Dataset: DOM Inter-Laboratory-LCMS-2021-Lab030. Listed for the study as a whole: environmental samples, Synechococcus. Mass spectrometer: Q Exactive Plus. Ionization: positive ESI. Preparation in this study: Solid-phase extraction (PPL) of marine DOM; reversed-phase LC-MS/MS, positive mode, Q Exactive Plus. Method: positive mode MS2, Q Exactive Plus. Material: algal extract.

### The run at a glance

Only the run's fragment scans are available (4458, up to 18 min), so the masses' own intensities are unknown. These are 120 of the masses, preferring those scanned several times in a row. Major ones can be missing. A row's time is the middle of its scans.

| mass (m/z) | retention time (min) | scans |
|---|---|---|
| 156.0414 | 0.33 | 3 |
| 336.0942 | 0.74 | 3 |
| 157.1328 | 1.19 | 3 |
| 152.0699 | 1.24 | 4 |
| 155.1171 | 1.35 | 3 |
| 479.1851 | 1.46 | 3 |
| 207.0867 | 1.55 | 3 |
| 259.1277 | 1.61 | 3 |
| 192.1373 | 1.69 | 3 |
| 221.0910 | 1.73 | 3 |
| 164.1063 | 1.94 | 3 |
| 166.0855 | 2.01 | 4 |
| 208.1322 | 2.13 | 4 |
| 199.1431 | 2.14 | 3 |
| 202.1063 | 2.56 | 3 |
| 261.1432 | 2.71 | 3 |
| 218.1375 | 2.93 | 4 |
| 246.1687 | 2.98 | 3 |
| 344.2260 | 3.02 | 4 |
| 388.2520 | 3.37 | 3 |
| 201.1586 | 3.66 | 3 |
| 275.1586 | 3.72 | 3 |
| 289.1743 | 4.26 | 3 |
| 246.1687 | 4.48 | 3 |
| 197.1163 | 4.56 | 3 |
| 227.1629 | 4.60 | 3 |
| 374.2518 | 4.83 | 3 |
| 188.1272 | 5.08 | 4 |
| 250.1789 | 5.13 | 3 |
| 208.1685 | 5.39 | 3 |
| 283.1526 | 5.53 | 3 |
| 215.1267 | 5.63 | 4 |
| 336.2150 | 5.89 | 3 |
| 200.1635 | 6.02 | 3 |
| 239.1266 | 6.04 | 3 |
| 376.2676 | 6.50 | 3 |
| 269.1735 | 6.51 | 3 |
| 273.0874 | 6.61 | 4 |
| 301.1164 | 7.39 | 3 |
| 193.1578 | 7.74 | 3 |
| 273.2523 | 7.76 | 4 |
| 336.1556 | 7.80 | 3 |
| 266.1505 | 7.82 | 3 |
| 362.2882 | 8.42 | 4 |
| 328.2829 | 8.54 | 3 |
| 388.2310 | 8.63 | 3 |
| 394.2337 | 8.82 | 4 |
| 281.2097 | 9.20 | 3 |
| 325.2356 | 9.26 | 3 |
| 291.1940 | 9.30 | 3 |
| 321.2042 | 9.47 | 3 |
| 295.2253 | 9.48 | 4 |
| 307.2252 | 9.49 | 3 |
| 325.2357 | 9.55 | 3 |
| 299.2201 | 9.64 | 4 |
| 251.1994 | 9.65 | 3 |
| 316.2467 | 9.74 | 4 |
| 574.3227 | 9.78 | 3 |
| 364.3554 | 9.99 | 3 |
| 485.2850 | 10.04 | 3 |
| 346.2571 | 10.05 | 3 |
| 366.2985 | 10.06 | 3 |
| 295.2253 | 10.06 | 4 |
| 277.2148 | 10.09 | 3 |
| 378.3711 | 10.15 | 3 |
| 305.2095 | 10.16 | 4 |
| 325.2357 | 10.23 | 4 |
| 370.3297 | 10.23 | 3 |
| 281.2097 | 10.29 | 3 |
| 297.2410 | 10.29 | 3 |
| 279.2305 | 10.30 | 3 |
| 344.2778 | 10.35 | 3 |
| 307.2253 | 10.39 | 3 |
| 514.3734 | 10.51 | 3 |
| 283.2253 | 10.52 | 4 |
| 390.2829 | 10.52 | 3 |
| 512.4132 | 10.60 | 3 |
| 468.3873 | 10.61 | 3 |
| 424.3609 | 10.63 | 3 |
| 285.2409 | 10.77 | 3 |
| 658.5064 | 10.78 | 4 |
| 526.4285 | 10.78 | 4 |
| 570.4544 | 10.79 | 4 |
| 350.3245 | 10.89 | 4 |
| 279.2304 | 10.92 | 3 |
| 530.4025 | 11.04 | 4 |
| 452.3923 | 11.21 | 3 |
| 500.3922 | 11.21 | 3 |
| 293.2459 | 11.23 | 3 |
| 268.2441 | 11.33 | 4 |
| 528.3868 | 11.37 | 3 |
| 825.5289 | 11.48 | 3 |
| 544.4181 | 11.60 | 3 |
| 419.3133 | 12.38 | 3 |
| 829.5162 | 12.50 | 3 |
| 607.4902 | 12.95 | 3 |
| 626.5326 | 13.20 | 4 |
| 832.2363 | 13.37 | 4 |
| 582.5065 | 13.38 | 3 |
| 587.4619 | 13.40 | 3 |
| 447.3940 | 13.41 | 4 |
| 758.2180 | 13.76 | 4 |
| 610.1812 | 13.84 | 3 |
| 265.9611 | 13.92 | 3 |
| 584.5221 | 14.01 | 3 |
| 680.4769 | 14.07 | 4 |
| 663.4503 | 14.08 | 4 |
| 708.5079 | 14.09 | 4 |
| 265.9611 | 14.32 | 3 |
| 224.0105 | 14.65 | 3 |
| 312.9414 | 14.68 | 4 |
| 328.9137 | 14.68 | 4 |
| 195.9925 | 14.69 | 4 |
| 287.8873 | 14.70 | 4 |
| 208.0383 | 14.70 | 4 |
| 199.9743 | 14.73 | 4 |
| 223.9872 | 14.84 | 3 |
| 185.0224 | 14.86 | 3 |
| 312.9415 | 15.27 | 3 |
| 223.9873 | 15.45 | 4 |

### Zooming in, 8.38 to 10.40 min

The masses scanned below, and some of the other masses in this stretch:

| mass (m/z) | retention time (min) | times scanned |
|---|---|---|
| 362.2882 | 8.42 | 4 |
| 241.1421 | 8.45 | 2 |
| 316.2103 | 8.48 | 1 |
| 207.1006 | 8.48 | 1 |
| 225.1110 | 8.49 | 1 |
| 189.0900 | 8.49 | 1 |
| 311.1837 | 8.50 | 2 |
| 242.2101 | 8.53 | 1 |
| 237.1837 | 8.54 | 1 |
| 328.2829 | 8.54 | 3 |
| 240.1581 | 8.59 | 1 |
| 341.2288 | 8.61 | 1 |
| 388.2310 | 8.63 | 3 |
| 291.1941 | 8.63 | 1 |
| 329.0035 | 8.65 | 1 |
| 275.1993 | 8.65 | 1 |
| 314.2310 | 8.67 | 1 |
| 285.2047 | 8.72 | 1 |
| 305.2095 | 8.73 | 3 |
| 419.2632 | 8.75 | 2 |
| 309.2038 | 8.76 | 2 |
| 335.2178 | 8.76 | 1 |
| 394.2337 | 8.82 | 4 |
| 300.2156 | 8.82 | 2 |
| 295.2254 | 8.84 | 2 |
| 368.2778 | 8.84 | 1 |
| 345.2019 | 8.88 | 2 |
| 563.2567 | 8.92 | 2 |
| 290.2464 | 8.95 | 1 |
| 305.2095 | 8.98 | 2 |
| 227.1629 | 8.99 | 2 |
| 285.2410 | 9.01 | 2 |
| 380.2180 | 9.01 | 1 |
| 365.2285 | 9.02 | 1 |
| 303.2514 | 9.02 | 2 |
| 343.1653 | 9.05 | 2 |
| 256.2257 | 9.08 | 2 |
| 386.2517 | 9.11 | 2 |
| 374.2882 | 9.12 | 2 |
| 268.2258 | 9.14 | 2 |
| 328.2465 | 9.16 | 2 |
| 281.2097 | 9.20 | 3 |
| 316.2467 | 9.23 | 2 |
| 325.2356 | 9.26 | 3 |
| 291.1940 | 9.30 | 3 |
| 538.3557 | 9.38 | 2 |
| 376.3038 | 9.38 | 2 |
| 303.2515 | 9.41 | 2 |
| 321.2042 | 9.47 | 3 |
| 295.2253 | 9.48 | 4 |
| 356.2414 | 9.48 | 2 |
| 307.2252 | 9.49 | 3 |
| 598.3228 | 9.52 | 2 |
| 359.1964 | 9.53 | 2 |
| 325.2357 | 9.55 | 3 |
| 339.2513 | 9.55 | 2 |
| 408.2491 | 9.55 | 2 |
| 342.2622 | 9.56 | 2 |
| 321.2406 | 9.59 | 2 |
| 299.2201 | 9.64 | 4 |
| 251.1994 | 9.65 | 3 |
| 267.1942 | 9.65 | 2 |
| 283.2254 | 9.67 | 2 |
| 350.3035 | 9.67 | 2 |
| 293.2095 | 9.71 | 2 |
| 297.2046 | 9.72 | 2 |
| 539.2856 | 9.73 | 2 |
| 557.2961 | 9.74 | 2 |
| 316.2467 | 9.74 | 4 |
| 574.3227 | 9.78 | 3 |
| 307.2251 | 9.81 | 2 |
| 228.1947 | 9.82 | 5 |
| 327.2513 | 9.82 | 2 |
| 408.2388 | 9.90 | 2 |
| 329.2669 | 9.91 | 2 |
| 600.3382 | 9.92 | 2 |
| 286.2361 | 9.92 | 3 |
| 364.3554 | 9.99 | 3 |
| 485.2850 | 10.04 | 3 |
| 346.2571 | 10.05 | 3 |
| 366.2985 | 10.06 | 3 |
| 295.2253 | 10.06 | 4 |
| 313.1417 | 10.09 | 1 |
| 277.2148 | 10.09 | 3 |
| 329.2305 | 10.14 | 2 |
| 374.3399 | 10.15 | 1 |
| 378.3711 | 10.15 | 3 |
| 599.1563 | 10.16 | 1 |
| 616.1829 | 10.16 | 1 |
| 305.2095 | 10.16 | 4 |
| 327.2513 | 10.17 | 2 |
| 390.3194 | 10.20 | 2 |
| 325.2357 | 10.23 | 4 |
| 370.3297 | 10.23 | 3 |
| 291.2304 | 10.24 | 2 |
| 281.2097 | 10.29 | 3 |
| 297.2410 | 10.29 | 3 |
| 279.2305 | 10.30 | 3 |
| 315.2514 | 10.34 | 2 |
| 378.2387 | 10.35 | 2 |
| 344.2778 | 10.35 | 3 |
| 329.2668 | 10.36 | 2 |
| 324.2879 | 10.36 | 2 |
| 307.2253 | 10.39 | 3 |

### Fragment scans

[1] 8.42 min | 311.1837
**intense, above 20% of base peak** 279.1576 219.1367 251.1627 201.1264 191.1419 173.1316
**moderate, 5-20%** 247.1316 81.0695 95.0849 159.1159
Likely formula C17H26O5 ([M+H]+, ion C17H27O5+). Confidence 0.96.
Annotated peaks:
m/z 81.0695 C6H9+
m/z 95.0849 C7H11+
m/z 159.1159 C12H15+
m/z 173.1316 C13H17+
m/z 191.1419 C13H19O+
m/z 201.1264 C14H17O+
m/z 219.1367 C14H19O2+ (C3H8O3 lost)
m/z 247.1316 C15H19O3+
m/z 251.1627 C15H23O3+ (C2H4O2 lost)
m/z 279.1576 C16H23O4+ (CH4O lost)

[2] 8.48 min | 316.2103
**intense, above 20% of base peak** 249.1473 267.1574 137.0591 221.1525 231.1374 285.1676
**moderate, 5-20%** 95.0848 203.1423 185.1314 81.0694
Composition C16H30NO5+; not identified further. Confidence 1.00.
Annotated peaks:
m/z 81.0694 C6H9+
m/z 95.0848 C7H11+
m/z 137.0591 C8H9O2+
m/z 185.1314 C14H17+
m/z 203.1423 C14H19O+
m/z 221.1525 C14H21O2+
m/z 231.1374 C15H19O2+
m/z 249.1473 C15H21O3+
m/z 267.1574 C15H23O4+
m/z 285.1676 C15H25O5+ (CH5N lost)

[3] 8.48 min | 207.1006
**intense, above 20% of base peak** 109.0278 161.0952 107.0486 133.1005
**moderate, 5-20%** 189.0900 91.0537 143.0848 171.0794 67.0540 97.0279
Composition C12H15O3+; not identified further. Confidence 1.00.
Annotated peaks:
m/z 67.0540 C5H7+
m/z 91.0537 C7H7+
m/z 97.0279 C5H5O2+
m/z 107.0486 C7H7O+
m/z 109.0278 C6H5O2+ (C6H10O lost)
m/z 133.1005 C10H13+ (C2H2O3 lost)
m/z 143.0848 C11H11+ (CH2O2 + H2O lost)
m/z 161.0952 C11H13O+ (CH2O2 lost)
m/z 171.0794 C12H11O+ (2 H2O lost)
m/z 189.0900 C12H13O2+ (H2O lost)

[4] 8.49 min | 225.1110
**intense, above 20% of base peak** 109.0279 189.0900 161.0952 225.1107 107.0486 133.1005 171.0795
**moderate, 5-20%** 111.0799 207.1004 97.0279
Composition C12H17O4+; not identified further. Confidence 1.00.
Annotated peaks:
m/z 97.0279 C5H5O2+
m/z 107.0486 C7H7O+
m/z 109.0279 C6H5O2+
m/z 111.0799 C7H11O+
m/z 133.1005 C10H13+ (C2H4O4 lost)
m/z 161.0952 C11H13O+ (CH2O2 + H2O lost)
m/z 171.0795 C12H11O+ (3 H2O lost)
m/z 189.0900 C12H13O2+ (2 H2O lost)
m/z 207.1004 C12H15O3+ (H2O lost)
m/z 225.1107 C12H17O4+ (precursor)

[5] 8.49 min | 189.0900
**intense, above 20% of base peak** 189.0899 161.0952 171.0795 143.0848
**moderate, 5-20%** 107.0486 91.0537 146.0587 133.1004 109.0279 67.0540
Composition C12H13O2+; not identified further. Confidence 1.00.
Annotated peaks:
m/z 67.0540 C5H7+
m/z 91.0537 C7H7+ (C5H6O2 lost)
m/z 107.0486 C7H7O+ (C5H6O lost)
m/z 109.0279 C6H5O2+ (C6H8 lost)
m/z 133.1004 C10H13+ (C2O2 lost)
m/z 143.0848 C11H11+ (CH2O2 lost)
m/z 161.0952 C11H13O+ (CO lost)
m/z 171.0795 C12H11O+ (H2O lost)
m/z 189.0899 C12H13O2+ (precursor)

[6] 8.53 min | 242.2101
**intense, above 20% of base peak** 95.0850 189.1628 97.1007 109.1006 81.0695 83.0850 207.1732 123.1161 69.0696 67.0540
Composition C14H28NO2+; not identified further. Confidence 1.00.
Annotated peaks:
m/z 67.0540 C5H7+
m/z 69.0696 C5H9+
m/z 81.0695 C6H9+
m/z 83.0850 C6H11+
m/z 95.0850 C7H11+
m/z 97.1007 C7H13+
m/z 109.1006 C8H13+
m/z 123.1161 C9H15+
m/z 189.1628 C14H21+ (2 H2O + NH3 lost)
m/z 207.1732 C14H23O+ (H2O + NH3 lost)

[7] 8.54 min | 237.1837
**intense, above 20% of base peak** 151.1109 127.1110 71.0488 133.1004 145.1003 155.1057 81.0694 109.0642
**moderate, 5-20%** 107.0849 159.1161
Composition C15H25O2+; not identified further. Confidence 1.00.
Annotated peaks:
m/z 71.0488 C4H7O+
m/z 81.0694 C6H9+
m/z 107.0849 C8H11+
m/z 109.0642 C7H9O+
m/z 127.1110 C8H15O+
m/z 133.1004 C10H13+
m/z 151.1109 C10H15O+ (C5H10O lost)
m/z 155.1057 C9H15O2+ (C6H10 lost)
m/z 159.1161 C12H15+

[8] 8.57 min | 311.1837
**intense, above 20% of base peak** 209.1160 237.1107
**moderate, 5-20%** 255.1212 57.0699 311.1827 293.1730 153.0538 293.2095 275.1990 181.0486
Composition C17H27O5+; not identified further. Confidence 0.99.
Annotated peaks:
m/z 57.0699 C4H9+
m/z 153.0538 C8H9O3+
m/z 181.0486 C9H9O4+
m/z 209.1160 C12H17O3+
m/z 237.1107 C13H17O4+ (C4H10O lost)
m/z 255.1212 C13H19O5+ (C4H8 lost)
m/z 293.1730 C17H25O4+ (H2O lost)
m/z 311.1827 C17H27O5+ (precursor)

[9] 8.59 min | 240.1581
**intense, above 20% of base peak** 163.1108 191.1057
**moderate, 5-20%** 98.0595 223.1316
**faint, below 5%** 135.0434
Composition C13H22NO3+; not identified further. Confidence 1.00.
Annotated peaks:
m/z 163.1108 C11H15O+ (C2H7NO2 lost)
m/z 191.1057 C12H15O2+
m/z 223.1316 C13H19O3+ (NH3 lost)

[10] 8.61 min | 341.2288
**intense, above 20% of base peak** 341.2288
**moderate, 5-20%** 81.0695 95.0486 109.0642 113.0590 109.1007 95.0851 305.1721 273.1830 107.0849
By mass alone: 113.0590 C6H9O2+, 109.1007 C8H13+, 109.0642 C7H9O+, 107.0849 C8H11+, 95.0851 C7H11+, 95.0486 C6H7O+, 81.0695 C6H9+. No formula scored well. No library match.

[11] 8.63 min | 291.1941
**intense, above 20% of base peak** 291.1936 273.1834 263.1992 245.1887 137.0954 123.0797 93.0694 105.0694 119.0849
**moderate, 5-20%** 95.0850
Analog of Isopetasol (CC(C)=C1CC2(C)C(=CC1=O)CCC(O)C2C); mass difference +56.0262, +C3H4O. 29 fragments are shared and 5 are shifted. So [M+H]+ of C18H26O3. The scaffold is a hypothesis.
Annotated peaks:
m/z 93.0694 C7H9+
m/z 95.0850 C7H11+
m/z 105.0694 C8H9+
m/z 119.0849 C9H11+
m/z 123.0797 C8H11O+
m/z 137.0954 C9H13O+
m/z 245.1887 C17H25O+ (CH2O2 lost)
m/z 273.1834 C18H25O2+ (H2O lost)
m/z 291.1936 C18H27O3+ (precursor)

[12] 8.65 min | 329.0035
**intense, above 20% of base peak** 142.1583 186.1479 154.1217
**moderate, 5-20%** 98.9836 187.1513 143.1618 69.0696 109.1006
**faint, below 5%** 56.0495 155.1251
By mass alone: 109.1006 C8H13+, 69.0696 C5H9+. No formula scored well. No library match.

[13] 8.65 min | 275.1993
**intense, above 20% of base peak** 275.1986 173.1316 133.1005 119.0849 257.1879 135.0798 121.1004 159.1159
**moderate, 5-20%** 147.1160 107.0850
Composition C18H27O2+; not identified further. Confidence 1.00. Likely class: Prenol lipids.
Annotated peaks:
m/z 107.0850 C8H11+
m/z 119.0849 C9H11+
m/z 121.1004 C9H13+
m/z 133.1005 C10H13+
m/z 135.0798 C9H11O+
m/z 147.1160 C11H15+
m/z 159.1159 C12H15+
m/z 173.1316 C13H17+
m/z 257.1879 C18H25O+ (H2O lost)
m/z 275.1986 C18H27O2+ (precursor)

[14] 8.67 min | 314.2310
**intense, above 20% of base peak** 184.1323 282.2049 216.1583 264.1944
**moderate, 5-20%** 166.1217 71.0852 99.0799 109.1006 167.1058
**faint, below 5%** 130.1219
Composition C17H32NO4+; not identified further. Confidence 0.98.
Annotated peaks:
m/z 71.0852 C5H11+
m/z 99.0799 C6H11O+
m/z 109.1006 C8H13+
m/z 130.1219 C7H16NO+
m/z 166.1217 C10H16NO+
m/z 167.1058 C10H15O2+
m/z 184.1323 C10H18NO2+
m/z 216.1583 C11H22NO3+ (C6H10O lost)
m/z 264.1944 C16H26NO2+
m/z 282.2049 C16H28NO3+ (CH4O lost)

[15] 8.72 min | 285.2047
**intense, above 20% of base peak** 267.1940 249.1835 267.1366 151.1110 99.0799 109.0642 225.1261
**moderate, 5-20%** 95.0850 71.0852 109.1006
Likely formula C16H28O4 ([M+H]+, ion C16H29O4+). Confidence 0.78.
Annotated peaks:
m/z 71.0852 C5H11+
m/z 95.0850 C7H11+
m/z 99.0799 C6H11O+
m/z 109.0642 C7H9O+
m/z 109.1006 C8H13+
m/z 151.1110 C10H15O+
m/z 249.1835 C16H25O2+ (2 H2O lost)
m/z 267.1940 C16H27O3+ (H2O lost)

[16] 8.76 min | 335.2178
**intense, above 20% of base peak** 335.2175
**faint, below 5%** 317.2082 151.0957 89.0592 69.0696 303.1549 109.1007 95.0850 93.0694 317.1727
Composition C18H32NaO4+; not identified further. Another ion of the same compound would help confirm this. Confidence 0.97.
Annotated peaks:
m/z 69.0696 C5H9+
m/z 93.0694 C7H9+
m/z 95.0850 C7H11+
m/z 109.1007 C8H13+
m/z 151.0957 C6H15O4+
m/z 335.2175 C18H32NaO4+ (precursor)

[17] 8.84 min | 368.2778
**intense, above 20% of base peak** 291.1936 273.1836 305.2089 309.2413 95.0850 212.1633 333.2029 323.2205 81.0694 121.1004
Ion formula probably C21H38NO4+. Confidence 0.86.
Annotated peaks:
m/z 81.0694 C6H9+
m/z 95.0850 C7H11+
m/z 121.1004 C9H13+
m/z 212.1633 C12H22NO2+
m/z 273.1836 C18H25O2+
m/z 291.1936 C18H27O3+
m/z 305.2089 C19H29O3+
m/z 309.2413 C19H33O3+ (C2H5NO lost)
m/z 323.2205 C19H31O4+ (C2H7N lost)

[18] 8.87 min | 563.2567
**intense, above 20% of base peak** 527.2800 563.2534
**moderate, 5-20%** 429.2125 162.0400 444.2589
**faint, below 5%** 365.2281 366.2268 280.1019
Mass differences fit HCl to 527.2800. By mass alone: 162.0400 C6H4N5O+. Ranked ion formulas (unconfirmed): C23H40ClN6O8+ 0.08. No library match.

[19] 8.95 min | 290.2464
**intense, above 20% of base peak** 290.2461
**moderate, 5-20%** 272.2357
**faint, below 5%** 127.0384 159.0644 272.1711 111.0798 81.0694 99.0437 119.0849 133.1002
Ion formula probably C19H32NO+. Confidence 0.86.
Annotated peaks:
m/z 81.0694 C6H9+
m/z 111.0798 C7H11O+
m/z 119.0849 C9H11+
m/z 133.1002 C10H13+
m/z 272.2357 C19H30N+ (H2O lost)
m/z 290.2461 C19H32NO+ (precursor)

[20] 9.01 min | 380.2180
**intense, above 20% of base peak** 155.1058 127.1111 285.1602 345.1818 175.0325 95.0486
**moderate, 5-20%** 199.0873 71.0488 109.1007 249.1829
Mass differences fit H2O + NH3 to 345.1818. By mass alone: 155.1058 C9H15O2+, 127.1111 C8H15O+, 109.1007 C8H13+, 95.0486 C6H7O+, 71.0488 C4H7O+. No formula scored well. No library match.

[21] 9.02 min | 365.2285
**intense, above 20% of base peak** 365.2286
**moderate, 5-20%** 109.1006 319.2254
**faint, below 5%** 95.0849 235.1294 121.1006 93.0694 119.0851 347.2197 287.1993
Ion formula probably C19H34NaO5+. Another ion of the same compound would help confirm this. Confidence 0.64.
Annotated peaks:
m/z 93.0694 C7H9+
m/z 95.0849 C7H11+
m/z 109.1006 C8H13+
m/z 119.0851 C9H11+
m/z 121.1006 C9H13+
m/z 235.1294 C12H20NaO3+
m/z 287.1993 C19H27O2+
m/z 365.2286 C19H34NaO5+ (precursor)

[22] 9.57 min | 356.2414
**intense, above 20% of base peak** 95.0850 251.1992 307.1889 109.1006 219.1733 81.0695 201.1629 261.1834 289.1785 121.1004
Likely formula C19H30O5 ([M+NH4]+, ion C19H34NO5+). Confidence 0.99.
Annotated peaks:
m/z 81.0695 C6H9+
m/z 95.0850 C7H11+
m/z 109.1006 C8H13+
m/z 121.1004 C9H13+
m/z 219.1733 C15H23O+
m/z 251.1992 C16H27O2+
m/z 261.1834 C17H25O2+
m/z 289.1785 C18H25O3+
m/z 307.1889 C18H27O4+

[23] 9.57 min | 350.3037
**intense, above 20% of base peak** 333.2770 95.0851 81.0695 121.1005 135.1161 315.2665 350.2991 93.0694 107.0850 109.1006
Composition C22H40NO2+; not identified further. Confidence 1.00.
Annotated peaks:
m/z 81.0695 C6H9+
m/z 93.0694 C7H9+
m/z 95.0851 C7H11+
m/z 107.0850 C8H11+
m/z 109.1006 C8H13+
m/z 121.1005 C9H13+
m/z 135.1161 C10H15+
m/z 315.2665 C22H35O+ (H2O + NH3 lost)
m/z 333.2770 C22H37O2+ (NH3 lost)

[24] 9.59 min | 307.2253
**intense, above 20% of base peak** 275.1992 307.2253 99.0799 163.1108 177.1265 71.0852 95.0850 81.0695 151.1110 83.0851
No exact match. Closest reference: FA 18:3;O ([M+H]+ 295.2268), shifted by +12.0000 (+C). (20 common, 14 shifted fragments) Likely C19H30O3, observed as [M+H]+. Treat the relationship as a lead only.
Annotated peaks:
m/z 71.0852 C5H11+
m/z 81.0695 C6H9+
m/z 83.0851 C6H11+
m/z 95.0850 C7H11+
m/z 99.0799 C6H11O+
m/z 151.1110 C10H15O+
m/z 163.1108 C11H15O+
m/z 177.1265 C12H17O+
m/z 307.2253 C19H31O3+ (precursor)

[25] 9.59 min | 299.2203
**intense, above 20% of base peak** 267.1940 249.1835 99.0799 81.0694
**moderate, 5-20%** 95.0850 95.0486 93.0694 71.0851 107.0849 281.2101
Likely formula C17H30O4 ([M+H]+, ion C17H31O4+). Confidence 0.98.
Annotated peaks:
m/z 71.0851 C5H11+
m/z 81.0694 C6H9+
m/z 93.0694 C7H9+
m/z 95.0486 C6H7O+
m/z 95.0850 C7H11+
m/z 99.0799 C6H11O+
m/z 107.0849 C8H11+
m/z 249.1835 C16H25O2+
m/z 267.1940 C16H27O3+ (CH4O lost)
m/z 281.2101 C17H29O3+ (H2O lost)

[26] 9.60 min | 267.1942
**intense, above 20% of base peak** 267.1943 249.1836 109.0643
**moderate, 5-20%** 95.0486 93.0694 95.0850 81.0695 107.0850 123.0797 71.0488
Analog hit: FA 18:2;O3 | [M+H-2H2O]+ | delta -26.0157 | -C2H2. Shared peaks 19, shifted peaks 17. Ion formula C16H27O3+. The link is tentative.
Annotated peaks:
m/z 71.0488 C4H7O+
m/z 81.0695 C6H9+
m/z 93.0694 C7H9+
m/z 95.0486 C6H7O+
m/z 95.0850 C7H11+
m/z 107.0850 C8H11+
m/z 109.0643 C7H9O+
m/z 123.0797 C8H11O+
m/z 249.1836 C16H25O2+ (H2O lost)
m/z 267.1943 C16H27O3+ (precursor)

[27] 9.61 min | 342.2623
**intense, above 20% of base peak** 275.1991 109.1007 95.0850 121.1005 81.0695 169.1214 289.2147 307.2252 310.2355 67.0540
Composition C19H36NO4+; not identified further. Confidence 1.00.
Annotated peaks:
m/z 67.0540 C5H7+
m/z 81.0695 C6H9+
m/z 95.0850 C7H11+
m/z 109.1007 C8H13+
m/z 121.1005 C9H13+
m/z 169.1214 C10H17O2+
m/z 275.1991 C18H27O2+
m/z 289.2147 C19H29O2+ (2 H2O + NH3 lost)
m/z 307.2252 C19H31O3+ (H2O + NH3 lost)
m/z 310.2355 C18H32NO3+ (CH4O lost)

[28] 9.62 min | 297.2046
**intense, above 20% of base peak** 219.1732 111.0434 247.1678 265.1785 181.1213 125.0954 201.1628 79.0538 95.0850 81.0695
Ion formula probably C17H29O4+. Confidence 0.82.
Annotated peaks:
m/z 79.0538 C6H7+
m/z 81.0695 C6H9+
m/z 95.0850 C7H11+
m/z 111.0434 C6H7O2+
m/z 125.0954 C8H13O+
m/z 181.1213 C11H17O2+
m/z 201.1628 C15H21+
m/z 219.1732 C15H23O+ (C2H6O3 lost)
m/z 247.1678 C16H23O2+
m/z 265.1785 C16H25O3+ (CH4O lost)

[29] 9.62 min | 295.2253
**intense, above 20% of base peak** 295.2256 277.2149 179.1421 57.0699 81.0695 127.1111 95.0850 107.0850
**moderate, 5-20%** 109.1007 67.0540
Likely formula C18H30O3 ([M+H]+, ion C18H31O3+). Confidence 0.99.
Annotated peaks:
m/z 57.0699 C4H9+
m/z 67.0540 C5H7+
m/z 81.0695 C6H9+
m/z 95.0850 C7H11+
m/z 107.0850 C8H11+
m/z 109.1007 C8H13+
m/z 127.1111 C8H15O+
m/z 179.1421 C12H19O+
m/z 277.2149 C18H29O2+ (H2O lost)
m/z 295.2256 C18H31O3+ (precursor)

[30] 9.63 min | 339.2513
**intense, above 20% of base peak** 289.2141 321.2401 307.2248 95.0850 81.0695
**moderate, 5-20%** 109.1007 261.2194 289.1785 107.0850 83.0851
Likely formula C20H34O4 ([M+H]+, ion C20H35O4+). Confidence 0.86.
Annotated peaks:
m/z 81.0695 C6H9+
m/z 83.0851 C6H11+
m/z 95.0850 C7H11+
m/z 107.0850 C8H11+
m/z 109.1007 C8H13+
m/z 261.2194 C18H29O+ (C2H6O3 lost)
m/z 289.2141 C19H29O2+
m/z 307.2248 C19H31O3+ (CH4O lost)
m/z 321.2401 C20H33O3+ (H2O lost)

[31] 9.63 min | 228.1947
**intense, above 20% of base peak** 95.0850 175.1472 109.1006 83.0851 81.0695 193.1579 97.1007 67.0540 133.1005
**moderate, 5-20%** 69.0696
Composition C13H26NO2+; not identified further. Confidence 1.00. Likely class: Fatty Acyls.
Annotated peaks:
m/z 67.0540 C5H7+
m/z 69.0696 C5H9+
m/z 81.0695 C6H9+
m/z 83.0851 C6H11+
m/z 95.0850 C7H11+
m/z 97.1007 C7H13+
m/z 109.1006 C8H13+
m/z 133.1005 C10H13+
m/z 175.1472 C13H19+ (2 H2O + NH3 lost)
m/z 193.1579 C13H21O+ (H2O + NH3 lost)

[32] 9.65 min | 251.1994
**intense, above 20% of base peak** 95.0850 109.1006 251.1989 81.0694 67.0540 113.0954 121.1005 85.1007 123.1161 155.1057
Composition C16H27O2+; not identified further. Confidence 1.00.
Annotated peaks:
m/z 67.0540 C5H7+
m/z 81.0694 C6H9+
m/z 85.1007 C6H13+
m/z 95.0850 C7H11+
m/z 109.1006 C8H13+
m/z 113.0954 C7H13O+
m/z 121.1005 C9H13+
m/z 123.1161 C9H15+
m/z 155.1057 C9H15O2+ (C7H12 lost)
m/z 251.1989 C16H27O2+ (precursor)

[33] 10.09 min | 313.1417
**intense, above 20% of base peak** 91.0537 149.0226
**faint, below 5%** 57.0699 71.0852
Benzyl butyl phthalate, CCCCOC(=O)c1ccccc1C(=O)OCc1ccccc1 or a close isomer (C19H20O4, [M+H]+). Confidence 0.94. Likely class: Benzene and substituted derivatives.
Annotated peaks:
m/z 91.0537 C7H7+
m/z 149.0226 C8H5O3+

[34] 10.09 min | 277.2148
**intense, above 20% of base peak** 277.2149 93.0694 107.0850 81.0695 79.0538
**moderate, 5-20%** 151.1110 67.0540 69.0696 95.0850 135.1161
Composition C18H29O2+; not identified further. Confidence 1.00.
Annotated peaks:
m/z 67.0540 C5H7+
m/z 69.0696 C5H9+
m/z 79.0538 C6H7+
m/z 81.0695 C6H9+
m/z 93.0694 C7H9+
m/z 95.0850 C7H11+
m/z 107.0850 C8H11+
m/z 135.1161 C10H15+
m/z 151.1110 C10H15O+
m/z 277.2149 C18H29O2+ (precursor)

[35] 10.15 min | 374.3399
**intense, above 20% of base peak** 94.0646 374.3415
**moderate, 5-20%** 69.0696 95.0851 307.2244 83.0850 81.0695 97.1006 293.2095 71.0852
Likely formula C25H43NO ([M+H]+, ion C25H44NO+). Confidence 0.92.
Candidates for C25H43NO [M+H]+, with the chance of each:
N-phenylnonadecanamide, CCCCCCCCCCCCCCCCCCC(=O)Nc1ccccc1 (in silico) (0.12)
none of these (0.88)
Annotated peaks:
m/z 69.0696 C5H9+
m/z 71.0852 C5H11+
m/z 81.0695 C6H9+
m/z 83.0850 C6H11+
m/z 94.0646 C6H8N+
m/z 95.0851 C7H11+
m/z 97.1006 C7H13+
m/z 374.3415 C25H44NO+ (precursor)

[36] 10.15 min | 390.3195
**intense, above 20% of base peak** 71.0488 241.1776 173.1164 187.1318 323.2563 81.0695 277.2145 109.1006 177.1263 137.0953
Likely formula C21H40O5 ([M+NH4]+, ion C21H44NO5+). Confidence 0.92. Likely class: Fatty Acyls.
Annotated peaks:
m/z 71.0488 C4H7O+
m/z 81.0695 C6H9+
m/z 109.1006 C8H13+
m/z 137.0953 C9H13O+
m/z 173.1164 C9H17O3+
m/z 177.1263 C12H17O+
m/z 187.1318 C10H19O3+
m/z 277.2145 C18H29O2+
m/z 323.2563 C20H35O3+

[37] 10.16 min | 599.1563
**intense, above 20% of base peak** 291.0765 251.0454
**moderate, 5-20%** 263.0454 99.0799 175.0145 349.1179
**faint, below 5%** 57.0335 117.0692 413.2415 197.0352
Likely formula C30H32O9P2 ([M+H]+, ion C30H33O9P2+). Confidence 0.98. Likely class: Organic phosphoric acids and derivatives.
Candidates for C30H32O9P2 [M+H]+, with the chance of each:
CC(COP(=O)(Oc1ccccc1)Oc1ccccc1)OC(C)COP(=O)(Oc1ccccc1)Oc1ccccc1 (0.11)
O=P(OCCCOCCCOP(=O)(Oc1ccccc1)Oc1ccccc1)(Oc1ccccc1)Oc1ccccc1 (in silico) (0.06)
CC(COCC(C)OP(=O)(Oc1ccccc1)Oc1ccccc1)OP(=O)(Oc1ccccc1)Oc1ccccc1 (in silico) (0.04)
none of these (0.79)
Annotated peaks:
m/z 57.0335 C3H5O+
m/z 99.0799 C6H11O+
m/z 175.0145 C6H8O4P+
m/z 251.0454 C12H12O4P+
m/z 263.0454 C13H12O4P+
m/z 291.0765 C15H16O4P+
m/z 349.1179 C18H22O5P+

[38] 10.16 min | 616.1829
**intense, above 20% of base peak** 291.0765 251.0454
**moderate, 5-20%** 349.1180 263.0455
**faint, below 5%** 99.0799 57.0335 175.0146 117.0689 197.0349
Elutes with scan 37, and the two masses fit one molecule, C30H32O9P2, as [M+H]+ there and [M+NH4]+ here. Tentatively CC(COP(=O)(Oc1ccccc1)Oc1ccccc1)OC(C)COP(=O)(Oc1ccccc1)Oc1ccccc1 or a related isomer (C30H32O9P2, [M+NH4]+). Confidence 0.51. Likely class: Organic phosphoric acids and derivatives.
Candidates for C30H32O9P2 [M+NH4]+, with the chance of each:
CC(COP(=O)(Oc1ccccc1)Oc1ccccc1)OC(C)COP(=O)(Oc1ccccc1)Oc1ccccc1 (0.11)
O=P(OCCCOCCCOP(=O)(Oc1ccccc1)Oc1ccccc1)(Oc1ccccc1)Oc1ccccc1 (in silico) (0.08)
CC(COCC(C)OP(=O)(Oc1ccccc1)Oc1ccccc1)OP(=O)(Oc1ccccc1)Oc1ccccc1 (in silico) (0.07)
none of these (0.74)
Annotated peaks:
m/z 99.0799 C6H11O+
m/z 251.0454 C12H12O4P+
m/z 263.0455 C13H12O4P+
m/z 291.0765 C15H16O4P+
m/z 349.1180 C18H22O5P+

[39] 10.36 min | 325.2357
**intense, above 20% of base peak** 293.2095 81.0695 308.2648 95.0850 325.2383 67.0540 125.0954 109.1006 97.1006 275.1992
Composition C19H33O4+; not identified further. Confidence 1.00.
Annotated peaks:
m/z 67.0540 C5H7+
m/z 81.0695 C6H9+
m/z 95.0850 C7H11+
m/z 97.1006 C7H13+
m/z 109.1006 C8H13+
m/z 125.0954 C8H13O+
m/z 275.1992 C18H27O2+
m/z 293.2095 C18H29O3+ (CH4O lost)
m/z 325.2383 C19H33O4+ (precursor)

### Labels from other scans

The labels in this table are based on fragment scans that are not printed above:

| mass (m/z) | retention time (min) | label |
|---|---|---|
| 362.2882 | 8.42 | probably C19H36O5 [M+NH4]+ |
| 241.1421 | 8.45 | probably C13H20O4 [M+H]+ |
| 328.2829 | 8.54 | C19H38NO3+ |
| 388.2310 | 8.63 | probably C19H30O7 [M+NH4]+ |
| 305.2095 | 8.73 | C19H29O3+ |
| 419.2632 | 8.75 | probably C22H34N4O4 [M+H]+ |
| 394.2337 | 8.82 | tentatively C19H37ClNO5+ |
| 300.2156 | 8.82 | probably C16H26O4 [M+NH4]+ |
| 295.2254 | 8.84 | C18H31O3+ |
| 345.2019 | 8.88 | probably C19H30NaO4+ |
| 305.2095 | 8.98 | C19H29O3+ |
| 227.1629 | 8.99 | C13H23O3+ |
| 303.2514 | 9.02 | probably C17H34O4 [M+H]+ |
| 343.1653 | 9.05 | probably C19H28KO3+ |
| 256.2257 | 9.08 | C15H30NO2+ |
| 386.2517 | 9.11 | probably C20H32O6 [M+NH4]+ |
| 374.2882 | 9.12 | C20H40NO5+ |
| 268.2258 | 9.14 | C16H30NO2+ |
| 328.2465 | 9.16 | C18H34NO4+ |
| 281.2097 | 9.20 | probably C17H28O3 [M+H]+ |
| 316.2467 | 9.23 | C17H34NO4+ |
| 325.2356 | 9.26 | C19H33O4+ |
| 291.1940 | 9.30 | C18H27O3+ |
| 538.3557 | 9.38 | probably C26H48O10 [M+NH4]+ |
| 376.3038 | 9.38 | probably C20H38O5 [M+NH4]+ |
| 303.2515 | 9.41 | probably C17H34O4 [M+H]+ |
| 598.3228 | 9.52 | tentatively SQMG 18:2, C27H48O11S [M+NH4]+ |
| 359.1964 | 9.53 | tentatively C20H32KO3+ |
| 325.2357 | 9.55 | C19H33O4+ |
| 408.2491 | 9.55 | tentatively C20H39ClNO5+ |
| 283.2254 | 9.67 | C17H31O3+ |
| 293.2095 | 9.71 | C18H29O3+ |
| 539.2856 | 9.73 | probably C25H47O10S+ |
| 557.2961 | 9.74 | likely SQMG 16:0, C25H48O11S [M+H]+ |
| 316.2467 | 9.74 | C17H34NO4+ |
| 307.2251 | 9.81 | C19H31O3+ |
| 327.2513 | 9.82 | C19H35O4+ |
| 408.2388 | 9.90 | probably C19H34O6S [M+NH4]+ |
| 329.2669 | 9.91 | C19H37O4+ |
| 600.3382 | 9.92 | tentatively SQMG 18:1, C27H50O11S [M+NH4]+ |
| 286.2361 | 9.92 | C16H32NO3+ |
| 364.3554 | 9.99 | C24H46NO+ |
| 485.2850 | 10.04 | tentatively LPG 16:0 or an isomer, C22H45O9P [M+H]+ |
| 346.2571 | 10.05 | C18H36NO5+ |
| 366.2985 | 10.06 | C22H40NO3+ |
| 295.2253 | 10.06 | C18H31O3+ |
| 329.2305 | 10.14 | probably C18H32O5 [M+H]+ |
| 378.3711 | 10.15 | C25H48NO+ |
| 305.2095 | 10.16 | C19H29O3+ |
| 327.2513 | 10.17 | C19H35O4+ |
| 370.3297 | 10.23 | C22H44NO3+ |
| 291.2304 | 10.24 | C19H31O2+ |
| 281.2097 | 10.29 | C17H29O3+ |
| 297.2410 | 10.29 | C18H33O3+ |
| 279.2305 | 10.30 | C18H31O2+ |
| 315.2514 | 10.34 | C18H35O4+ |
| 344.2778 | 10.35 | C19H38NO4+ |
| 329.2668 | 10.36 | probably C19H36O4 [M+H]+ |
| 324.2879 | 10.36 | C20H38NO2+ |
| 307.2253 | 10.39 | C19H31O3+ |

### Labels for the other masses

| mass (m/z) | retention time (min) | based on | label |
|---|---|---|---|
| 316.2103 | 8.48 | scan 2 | C16H30NO5+ |
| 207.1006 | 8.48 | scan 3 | C12H15O3+ |
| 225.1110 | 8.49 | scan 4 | C12H17O4+ |
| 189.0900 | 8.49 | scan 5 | C12H13O2+ |
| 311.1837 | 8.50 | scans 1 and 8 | probably C17H26O5 [M+H]+ |
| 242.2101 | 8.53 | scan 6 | C14H28NO2+ |
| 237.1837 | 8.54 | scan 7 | C15H25O2+ |
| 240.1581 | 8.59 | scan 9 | C13H22NO3+ |
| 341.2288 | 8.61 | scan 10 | not assigned |
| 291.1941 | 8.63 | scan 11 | probably C18H26O3 [M+H]+ |
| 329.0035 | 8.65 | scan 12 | not assigned |
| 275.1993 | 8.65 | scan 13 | C18H27O2+ |
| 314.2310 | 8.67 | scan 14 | C17H32NO4+ |
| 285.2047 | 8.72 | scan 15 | probably C16H28O4 [M+H]+ |
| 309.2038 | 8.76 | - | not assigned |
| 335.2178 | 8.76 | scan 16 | probably C18H32NaO4+ |
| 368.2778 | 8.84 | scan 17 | tentatively C21H38NO4+ |
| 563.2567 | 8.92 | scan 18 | not assigned |
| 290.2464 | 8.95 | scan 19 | tentatively C19H32NO+ |
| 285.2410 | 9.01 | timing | probably [M+H-H2O]+ of the molecule that gives 303.2514 (C17H34O4) |
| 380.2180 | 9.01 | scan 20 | not assigned |
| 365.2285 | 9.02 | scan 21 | tentatively C19H34NaO5+ |
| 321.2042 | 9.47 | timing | probably [M+H-H2O]+ of the molecule that gives 356.2414 (C19H30O5) |
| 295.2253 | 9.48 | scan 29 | probably C18H30O3 [M+H]+ |
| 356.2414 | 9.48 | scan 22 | probably C19H30O5 [M+NH4]+ |
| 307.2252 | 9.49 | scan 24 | probably C19H30O3 [M+H]+ |
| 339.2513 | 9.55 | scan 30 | probably C20H34O4 [M+H]+ |
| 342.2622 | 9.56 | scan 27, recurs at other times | C19H36NO4+ (perhaps background, or a peak's tail) |
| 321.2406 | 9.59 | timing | probably [M+H-H2O]+ of the molecule that gives 339.2513 (C20H34O4) |
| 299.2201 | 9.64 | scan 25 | probably C17H30O4 [M+H]+ |
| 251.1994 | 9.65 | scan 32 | C16H27O2+ |
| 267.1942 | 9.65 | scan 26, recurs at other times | C16H27O3+ (perhaps background, or a peak's tail) |
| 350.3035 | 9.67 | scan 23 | C22H40NO2+ |
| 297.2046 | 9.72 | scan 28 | tentatively C17H29O4+ |
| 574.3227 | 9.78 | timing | probably [M+NH4]+ of the molecule that gives 557.2961 (likely SQMG 16:0) |
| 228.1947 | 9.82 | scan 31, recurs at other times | C13H26NO2+ (perhaps background, or a peak's tail) |
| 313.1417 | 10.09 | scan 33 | Benzyl butyl phthalate or an isomer, C19H20O4 [M+H]+, usually a lab contaminant |
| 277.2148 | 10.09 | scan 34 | C18H29O2+ |
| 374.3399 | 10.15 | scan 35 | probably C25H43NO [M+H]+ |
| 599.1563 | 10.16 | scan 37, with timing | probably [M+H]+ of the molecule that gives 616.1829 (C30H32O9P2), usually a lab contaminant |
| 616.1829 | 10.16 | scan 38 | tentatively CC(COP(=O)(Oc1ccccc1)Oc1ccccc1)OC(C)COP(=O)(Oc1ccccc1)Oc1ccccc1 or an isomer, C30H32O9P2 [M+NH4]+, usually a lab contaminant |
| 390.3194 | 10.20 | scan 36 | probably C21H40O5 [M+NH4]+ |
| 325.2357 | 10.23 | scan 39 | C19H33O4+ |
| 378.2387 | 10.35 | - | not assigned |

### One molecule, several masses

- At 9.02 min, 2 masses probably come from one molecule, C17H34O4: 303.2514 [M+H]+ and 285.2410 [M+H-H2O]+.
- At 9.48 min, 2 masses probably come from one molecule, C19H30O5: 356.2414 [M+NH4]+ and 321.2042 [M+H-H2O]+.
- At 9.55 min, 2 masses probably come from one molecule, C20H34O4: 339.2513 [M+H]+ and 321.2406 [M+H-H2O]+.
- At 9.74 min, 2 masses probably come from one molecule, likely SQMG 16:0 (C25H48O11S): 557.2961 [M+H]+ and 574.3227 [M+NH4]+.
- At 10.16 min, 2 masses probably come from one molecule, tentatively CC(COP(=O)(Oc1ccccc1)Oc1ccccc1)OC(C)COP(=O)(Oc1ccccc1)Oc1ccccc1 or an isomer (C30H32O9P2), usually a lab contaminant: 616.1829 [M+NH4]+ and 599.1563 [M+H]+.